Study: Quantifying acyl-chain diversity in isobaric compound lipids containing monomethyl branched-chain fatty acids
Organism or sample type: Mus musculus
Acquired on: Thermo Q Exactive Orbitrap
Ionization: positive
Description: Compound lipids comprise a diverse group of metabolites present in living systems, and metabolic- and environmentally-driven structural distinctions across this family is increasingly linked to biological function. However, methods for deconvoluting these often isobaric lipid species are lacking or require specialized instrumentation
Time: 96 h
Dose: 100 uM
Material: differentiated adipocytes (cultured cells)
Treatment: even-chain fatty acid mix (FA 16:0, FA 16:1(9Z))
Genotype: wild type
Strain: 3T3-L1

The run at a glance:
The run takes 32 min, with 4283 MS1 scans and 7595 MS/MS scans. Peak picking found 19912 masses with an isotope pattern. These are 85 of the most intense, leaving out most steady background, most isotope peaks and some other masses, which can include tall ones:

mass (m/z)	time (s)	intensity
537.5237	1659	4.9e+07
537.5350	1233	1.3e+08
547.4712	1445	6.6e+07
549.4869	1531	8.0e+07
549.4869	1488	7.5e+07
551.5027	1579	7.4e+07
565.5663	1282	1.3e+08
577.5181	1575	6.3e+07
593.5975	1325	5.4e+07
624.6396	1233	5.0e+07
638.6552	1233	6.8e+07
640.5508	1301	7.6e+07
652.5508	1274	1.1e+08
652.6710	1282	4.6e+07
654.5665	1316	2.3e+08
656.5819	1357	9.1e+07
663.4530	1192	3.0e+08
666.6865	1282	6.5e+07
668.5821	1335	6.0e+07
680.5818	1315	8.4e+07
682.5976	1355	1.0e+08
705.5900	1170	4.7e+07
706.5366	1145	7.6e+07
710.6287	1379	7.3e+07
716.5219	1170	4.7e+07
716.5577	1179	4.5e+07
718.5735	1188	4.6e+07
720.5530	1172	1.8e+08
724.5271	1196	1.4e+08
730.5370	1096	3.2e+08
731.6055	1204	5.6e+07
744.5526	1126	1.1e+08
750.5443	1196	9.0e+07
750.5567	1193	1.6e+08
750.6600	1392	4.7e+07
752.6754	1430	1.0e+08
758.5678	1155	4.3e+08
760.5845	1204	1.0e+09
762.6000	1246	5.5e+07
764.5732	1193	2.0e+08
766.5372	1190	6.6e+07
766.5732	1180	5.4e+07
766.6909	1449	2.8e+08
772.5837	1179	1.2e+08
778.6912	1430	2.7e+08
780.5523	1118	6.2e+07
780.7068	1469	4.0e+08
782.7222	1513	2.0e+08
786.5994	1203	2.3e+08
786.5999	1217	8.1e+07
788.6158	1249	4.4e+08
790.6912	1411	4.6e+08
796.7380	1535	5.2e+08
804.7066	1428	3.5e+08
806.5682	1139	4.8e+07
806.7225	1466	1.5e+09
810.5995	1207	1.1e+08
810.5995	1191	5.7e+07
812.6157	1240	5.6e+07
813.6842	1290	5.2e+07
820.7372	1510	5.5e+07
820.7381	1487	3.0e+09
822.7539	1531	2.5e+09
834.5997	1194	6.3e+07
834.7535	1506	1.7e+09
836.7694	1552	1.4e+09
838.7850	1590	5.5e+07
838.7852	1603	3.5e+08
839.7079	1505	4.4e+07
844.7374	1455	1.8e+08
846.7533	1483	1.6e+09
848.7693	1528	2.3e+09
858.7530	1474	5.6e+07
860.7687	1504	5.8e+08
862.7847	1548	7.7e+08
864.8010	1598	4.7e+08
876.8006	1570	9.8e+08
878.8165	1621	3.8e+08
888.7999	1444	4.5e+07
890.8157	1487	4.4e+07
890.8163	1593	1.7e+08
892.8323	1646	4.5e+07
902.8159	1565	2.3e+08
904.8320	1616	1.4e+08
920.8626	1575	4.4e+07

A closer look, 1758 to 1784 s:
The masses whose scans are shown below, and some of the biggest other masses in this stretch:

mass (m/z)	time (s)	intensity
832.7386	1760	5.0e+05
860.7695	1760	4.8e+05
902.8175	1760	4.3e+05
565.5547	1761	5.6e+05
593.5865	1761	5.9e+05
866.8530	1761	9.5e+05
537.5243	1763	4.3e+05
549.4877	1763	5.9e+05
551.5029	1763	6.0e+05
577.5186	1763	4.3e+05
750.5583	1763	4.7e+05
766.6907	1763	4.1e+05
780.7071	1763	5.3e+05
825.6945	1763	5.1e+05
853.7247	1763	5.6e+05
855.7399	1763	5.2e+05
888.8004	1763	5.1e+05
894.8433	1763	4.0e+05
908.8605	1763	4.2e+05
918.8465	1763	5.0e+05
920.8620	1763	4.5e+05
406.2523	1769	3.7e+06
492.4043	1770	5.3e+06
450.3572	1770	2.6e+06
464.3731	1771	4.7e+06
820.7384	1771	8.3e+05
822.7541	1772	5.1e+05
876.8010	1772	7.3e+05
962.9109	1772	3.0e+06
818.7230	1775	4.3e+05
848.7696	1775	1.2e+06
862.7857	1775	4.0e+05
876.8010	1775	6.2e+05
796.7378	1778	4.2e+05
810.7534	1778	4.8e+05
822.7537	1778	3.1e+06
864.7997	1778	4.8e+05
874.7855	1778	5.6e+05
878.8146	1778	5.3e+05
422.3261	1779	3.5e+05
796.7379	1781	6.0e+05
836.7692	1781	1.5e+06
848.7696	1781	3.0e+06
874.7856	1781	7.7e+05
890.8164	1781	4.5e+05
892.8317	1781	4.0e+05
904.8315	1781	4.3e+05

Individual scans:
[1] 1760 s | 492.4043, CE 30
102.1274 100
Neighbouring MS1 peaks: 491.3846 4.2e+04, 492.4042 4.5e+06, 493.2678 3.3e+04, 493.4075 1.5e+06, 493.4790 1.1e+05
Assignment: Ion formula probably C30H54NO4+. Confidence 0.81.

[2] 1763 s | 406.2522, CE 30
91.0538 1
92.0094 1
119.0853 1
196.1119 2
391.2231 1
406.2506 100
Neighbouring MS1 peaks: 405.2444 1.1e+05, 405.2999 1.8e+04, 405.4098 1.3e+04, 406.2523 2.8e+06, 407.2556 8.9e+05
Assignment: [M+H]+ of C30H31N; best candidate, uncertain: diAMS, CC(C)(c1ccccc1)c1ccc(Nc2ccc(C(C)(C)c3ccccc3)cc2)cc1. Confidence 0.68. Likely class: Benzene and substituted derivatives.
Structure candidates for C30H31N [M+H]+, most likely first: diAMS, CC(C)(c1ccccc1)c1ccc(Nc2ccc(C(C)(C)c3ccccc3)cc2)cc1, p=68%; not listed, p=32%
Fragment ions: 406.2506: C30H32N+ precursor; 196.1119: C14H14N+; 119.0853: C9H11+; 91.0538: C7H7+

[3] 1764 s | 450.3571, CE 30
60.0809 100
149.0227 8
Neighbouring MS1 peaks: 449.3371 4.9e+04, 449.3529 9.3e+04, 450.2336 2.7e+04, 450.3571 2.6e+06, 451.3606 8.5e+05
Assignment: The ion is C27H48NO4+. Confidence 0.97.
Fragment ions: 149.0227: C8H5O3+; 60.0809: C3H10N+

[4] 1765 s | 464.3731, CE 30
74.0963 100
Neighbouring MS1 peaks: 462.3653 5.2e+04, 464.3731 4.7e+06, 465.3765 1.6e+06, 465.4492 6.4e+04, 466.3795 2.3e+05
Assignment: Ion formula probably C28H50NO4+. Confidence 0.78.
Fragment ions: 74.0963: C4H12N+

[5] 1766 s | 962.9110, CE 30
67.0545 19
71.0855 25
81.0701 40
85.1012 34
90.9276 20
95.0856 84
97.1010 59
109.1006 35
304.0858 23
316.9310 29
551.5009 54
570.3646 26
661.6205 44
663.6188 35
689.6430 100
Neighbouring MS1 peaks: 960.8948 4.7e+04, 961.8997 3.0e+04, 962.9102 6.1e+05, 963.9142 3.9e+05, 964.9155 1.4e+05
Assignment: Lipid: TG 58:1 (C61H116O6, [M+NH4]+).
Fragment ions: 689.6430: C45H85O4+; 551.5009: C35H67O4+; 109.1006: C8H13+; 97.1010: C7H13+; 95.0856: C7H11+; 85.1012: C6H13+; 81.0701: C6H9+; 71.0855: C5H11+; 67.0545: C5H7+

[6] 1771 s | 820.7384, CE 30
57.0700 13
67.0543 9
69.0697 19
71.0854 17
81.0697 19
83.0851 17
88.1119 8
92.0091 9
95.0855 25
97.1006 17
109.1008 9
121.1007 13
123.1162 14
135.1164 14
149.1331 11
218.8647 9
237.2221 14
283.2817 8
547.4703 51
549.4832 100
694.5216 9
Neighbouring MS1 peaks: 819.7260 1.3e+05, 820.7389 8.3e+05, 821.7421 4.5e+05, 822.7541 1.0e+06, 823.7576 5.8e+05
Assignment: [M+NH4]+ of TG 48:2, C51H94O6 (rule-based lipid annotation).
Fragment ions: 547.4703: C35H63O4+; 135.1164: C10H15+; 123.1162: C9H15+; 121.1007: C9H13+; 109.1008: C8H13+; 97.1006: C7H13+; 95.0855: C7H11+; 88.1119: C5H14N+; 83.0851: C6H11+; 81.0697: C6H9+; 71.0854: C5H11+; 69.0697: C5H9+; 67.0543: C5H7+; 57.0700: C4H9+

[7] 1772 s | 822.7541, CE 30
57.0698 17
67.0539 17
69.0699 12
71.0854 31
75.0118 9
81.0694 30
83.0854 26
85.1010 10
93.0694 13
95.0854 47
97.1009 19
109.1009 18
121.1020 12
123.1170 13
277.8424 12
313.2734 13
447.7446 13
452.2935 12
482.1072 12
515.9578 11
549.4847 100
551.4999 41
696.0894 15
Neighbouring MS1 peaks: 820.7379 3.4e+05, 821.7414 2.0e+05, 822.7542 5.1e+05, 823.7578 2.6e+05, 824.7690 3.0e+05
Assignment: Level 3: TG 48:1 | C51H96O6 | [M+NH4]+.
Fragment ions: 551.4999: C35H67O4+; 549.4847: C35H65O4+; 313.2734: C19H37O3+; 123.1170: C9H15+; 109.1009: C8H13+; 97.1009: C7H13+; 95.0854: C7H11+; 93.0694: C7H9+; 85.1010: C6H13+; 83.0854: C6H11+; 81.0694: C6H9+; 71.0854: C5H11+; 69.0699: C5H9+; 67.0539: C5H7+; 57.0698: C4H9+

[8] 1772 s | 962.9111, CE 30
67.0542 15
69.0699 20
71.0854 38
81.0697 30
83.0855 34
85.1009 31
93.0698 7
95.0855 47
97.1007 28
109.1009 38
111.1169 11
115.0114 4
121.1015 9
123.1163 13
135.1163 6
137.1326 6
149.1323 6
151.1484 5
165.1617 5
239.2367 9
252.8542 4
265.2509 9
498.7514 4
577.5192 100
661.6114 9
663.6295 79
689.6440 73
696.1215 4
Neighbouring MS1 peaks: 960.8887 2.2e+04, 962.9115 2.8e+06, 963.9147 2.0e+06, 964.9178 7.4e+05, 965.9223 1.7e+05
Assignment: triacylglycerol; TG 58:1; C61H116O6; [M+NH4]+.
Fragment ions: 689.6440: C45H85O4+; 661.6114: C43H81O4+; 577.5192: C37H69O4+; 265.2509: C18H33O+; 239.2367: C16H31O+; 151.1484: C11H19+; 149.1323: C11H17+; 137.1326: C10H17+; 135.1163: C10H15+; 123.1163: C9H15+; 121.1015: C9H13+; 111.1169: C8H15+; 109.1009: C8H13+; 97.1007: C7H13+; 95.0855: C7H11+; 93.0698: C7H9+; 85.1009: C6H13+; 83.0855: C6H11+; 81.0697: C6H9+; 71.0854: C5H11+; 69.0699: C5H9+; 67.0542: C5H7+

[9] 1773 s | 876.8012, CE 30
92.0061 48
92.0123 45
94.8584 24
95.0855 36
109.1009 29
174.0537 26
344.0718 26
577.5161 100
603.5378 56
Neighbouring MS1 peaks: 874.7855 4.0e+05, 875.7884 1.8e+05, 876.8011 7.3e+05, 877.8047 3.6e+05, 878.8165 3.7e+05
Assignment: The ion is C55H106NO6+. Confidence 0.98. Likely class: Glycerolipids.
Fragment ions: 577.5161: C37H69O4+; 174.0537: C10H8NO2+; 109.1009: C8H13+; 95.0855: C7H11+

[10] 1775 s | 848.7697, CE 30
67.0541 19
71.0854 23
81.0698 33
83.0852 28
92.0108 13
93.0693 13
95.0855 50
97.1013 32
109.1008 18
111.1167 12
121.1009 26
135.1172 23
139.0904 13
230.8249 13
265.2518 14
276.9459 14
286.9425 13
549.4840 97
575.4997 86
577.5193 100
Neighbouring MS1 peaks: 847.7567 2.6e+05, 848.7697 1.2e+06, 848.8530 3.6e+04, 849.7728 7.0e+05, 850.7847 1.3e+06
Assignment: Level 3: TG 50:2 | C53H98O6 | [M+NH4]+.
Fragment ions: 577.5193: C37H69O4+; 575.4997: C37H67O4+; 265.2518: C18H33O+; 135.1172: C10H15+; 121.1009: C9H13+; 111.1167: C8H15+; 109.1008: C8H13+; 97.1013: C7H13+; 95.0855: C7H11+; 93.0693: C7H9+; 83.0852: C6H11+; 81.0698: C6H9+; 71.0854: C5H11+; 67.0541: C5H7+

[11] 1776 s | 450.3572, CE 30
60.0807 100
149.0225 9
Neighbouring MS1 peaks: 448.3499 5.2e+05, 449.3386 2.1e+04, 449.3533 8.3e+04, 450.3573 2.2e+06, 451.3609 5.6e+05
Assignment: Ion formula probably C27H48NO4+. Confidence 0.56.
Fragment ions: 149.0225: C8H5O3+; 60.0807: C3H10N+

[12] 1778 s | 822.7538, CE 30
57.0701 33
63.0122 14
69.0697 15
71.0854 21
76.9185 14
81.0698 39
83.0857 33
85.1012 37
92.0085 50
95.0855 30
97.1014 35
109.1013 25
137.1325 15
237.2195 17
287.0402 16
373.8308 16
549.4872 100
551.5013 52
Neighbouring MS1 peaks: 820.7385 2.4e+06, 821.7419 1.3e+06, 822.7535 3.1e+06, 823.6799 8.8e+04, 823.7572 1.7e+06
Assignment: Level 3: TG 48:1 | C51H96O6 | [M+NH4]+. Sum composition; the individual chains are not resolved.
Fragment ions: 551.5013: C35H67O4+; 549.4872: C35H65O4+; 137.1325: C10H17+; 109.1013: C8H13+; 97.1014: C7H13+; 95.0855: C7H11+; 85.1012: C6H13+; 83.0857: C6H11+; 81.0698: C6H9+; 71.0854: C5H11+; 69.0697: C5H9+; 57.0701: C4H9+

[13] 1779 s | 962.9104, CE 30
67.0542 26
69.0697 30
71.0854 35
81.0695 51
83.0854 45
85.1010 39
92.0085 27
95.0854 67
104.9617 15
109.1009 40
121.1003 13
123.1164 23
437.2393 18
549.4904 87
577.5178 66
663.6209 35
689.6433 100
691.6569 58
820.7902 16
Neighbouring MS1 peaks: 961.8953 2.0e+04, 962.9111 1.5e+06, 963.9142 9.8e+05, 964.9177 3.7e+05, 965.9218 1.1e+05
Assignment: Ion formula probably C61H120NO6+.
Fragment ions: 691.6569: C45H87O4+; 689.6433: C45H85O4+; 577.5178: C37H69O4+; 123.1164: C9H15+; 121.1003: C9H13+; 109.1009: C8H13+; 95.0854: C7H11+; 85.1010: C6H13+; 83.0854: C6H11+; 81.0695: C6H9+; 71.0854: C5H11+; 69.0697: C5H9+; 67.0542: C5H7+

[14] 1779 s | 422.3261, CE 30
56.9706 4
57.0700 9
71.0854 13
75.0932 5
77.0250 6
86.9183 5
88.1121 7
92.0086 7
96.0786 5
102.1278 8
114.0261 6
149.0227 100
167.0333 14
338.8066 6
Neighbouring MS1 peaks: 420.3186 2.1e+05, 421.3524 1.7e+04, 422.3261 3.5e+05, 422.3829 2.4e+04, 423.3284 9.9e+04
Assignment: Ion C25H44NO4+, likely [M+NH4]+ of C25H40O4; structure open. Confidence 0.91. Likely class: Benzene and substituted derivatives.
Fragment ions: 167.0333: C8H7O4+; 149.0227: C8H5O3+; 71.0854: C5H11+; 57.0700: C4H9+

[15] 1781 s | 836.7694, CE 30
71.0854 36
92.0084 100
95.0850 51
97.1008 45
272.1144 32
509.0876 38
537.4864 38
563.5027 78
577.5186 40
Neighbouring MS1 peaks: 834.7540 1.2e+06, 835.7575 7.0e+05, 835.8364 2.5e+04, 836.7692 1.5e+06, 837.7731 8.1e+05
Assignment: triacylglycerol; TG 49:1; C52H98O6; [M+NH4]+.
Fragment ions: 577.5186: C37H69O4+; 563.5027: C36H67O4+; 537.4864: C34H65O4+; 97.1008: C7H13+; 95.0850: C7H11+; 71.0854: C5H11+

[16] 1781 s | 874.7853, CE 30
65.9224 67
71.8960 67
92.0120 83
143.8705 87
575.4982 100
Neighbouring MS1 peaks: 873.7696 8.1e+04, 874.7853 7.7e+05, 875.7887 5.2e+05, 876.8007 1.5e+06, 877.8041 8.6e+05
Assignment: Ion formula probably C55H104NO6+. Much of the strong signal is not assigned to this ion.

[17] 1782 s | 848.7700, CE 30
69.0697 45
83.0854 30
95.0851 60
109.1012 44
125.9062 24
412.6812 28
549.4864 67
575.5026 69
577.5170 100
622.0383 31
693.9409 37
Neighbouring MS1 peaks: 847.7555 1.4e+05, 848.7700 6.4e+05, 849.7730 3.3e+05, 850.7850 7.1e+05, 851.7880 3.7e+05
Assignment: Level 3: TG 50:2 | C53H98O6 | [M+NH4]+.
Fragment ions: 577.5170: C37H69O4+; 575.5026: C37H67O4+; 549.4864: C35H65O4+; 109.1012: C8H13+; 95.0851: C7H11+; 83.0854: C6H11+; 69.0697: C5H9+

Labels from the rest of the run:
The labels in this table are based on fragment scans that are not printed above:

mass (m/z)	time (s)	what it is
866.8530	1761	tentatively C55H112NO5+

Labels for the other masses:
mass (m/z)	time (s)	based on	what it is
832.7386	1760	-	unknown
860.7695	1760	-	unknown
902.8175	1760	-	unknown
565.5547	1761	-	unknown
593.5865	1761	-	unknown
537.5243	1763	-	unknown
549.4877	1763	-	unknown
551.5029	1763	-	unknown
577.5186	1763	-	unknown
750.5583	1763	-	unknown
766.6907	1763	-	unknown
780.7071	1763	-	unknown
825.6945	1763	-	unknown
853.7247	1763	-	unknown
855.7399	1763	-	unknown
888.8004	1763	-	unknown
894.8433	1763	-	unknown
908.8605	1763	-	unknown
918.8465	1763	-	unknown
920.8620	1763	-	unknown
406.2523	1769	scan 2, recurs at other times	tentatively diAMS, C30H31N [M+H]+, usually a lab contaminant (perhaps background, or a peak's tail)
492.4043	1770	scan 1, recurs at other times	tentatively C30H54NO4+ (perhaps background, or a peak's tail)
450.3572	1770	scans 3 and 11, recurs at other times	C27H48NO4+ (perhaps background, or a peak's tail)
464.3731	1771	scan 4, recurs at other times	tentatively C28H50NO4+ (perhaps background, or a peak's tail)
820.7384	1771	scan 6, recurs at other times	TG 48:2, C51H94O6 [M+NH4]+ (perhaps background, or a peak's tail)
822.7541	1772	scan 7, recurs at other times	TG 48:1, C51H96O6 [M+NH4]+ (perhaps background, or a peak's tail)
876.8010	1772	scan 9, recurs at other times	C55H106NO6+ (perhaps background, or a peak's tail)
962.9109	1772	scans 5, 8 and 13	TG 58:1, C61H116O6 [M+NH4]+
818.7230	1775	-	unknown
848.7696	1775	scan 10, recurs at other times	TG 50:2, C53H98O6 [M+NH4]+ (perhaps background, or a peak's tail)
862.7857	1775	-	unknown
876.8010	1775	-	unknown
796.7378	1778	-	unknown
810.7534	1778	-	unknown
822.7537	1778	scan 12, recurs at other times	TG 48:1, C51H96O6 [M+NH4]+ (perhaps background, or a peak's tail)
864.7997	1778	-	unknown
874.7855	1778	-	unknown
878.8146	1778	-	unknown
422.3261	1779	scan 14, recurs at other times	probably C25H40O4 [M+NH4]+ (perhaps background, or a peak's tail)
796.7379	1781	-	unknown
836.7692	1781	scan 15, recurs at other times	TG 49:1, C52H98O6 [M+NH4]+ (perhaps background, or a peak's tail)
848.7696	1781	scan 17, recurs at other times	TG 50:2, C53H98O6 [M+NH4]+ (perhaps background, or a peak's tail)
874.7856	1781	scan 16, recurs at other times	tentatively C55H104NO6+ (the spectrum may be mixed) (perhaps background, or a peak's tail)
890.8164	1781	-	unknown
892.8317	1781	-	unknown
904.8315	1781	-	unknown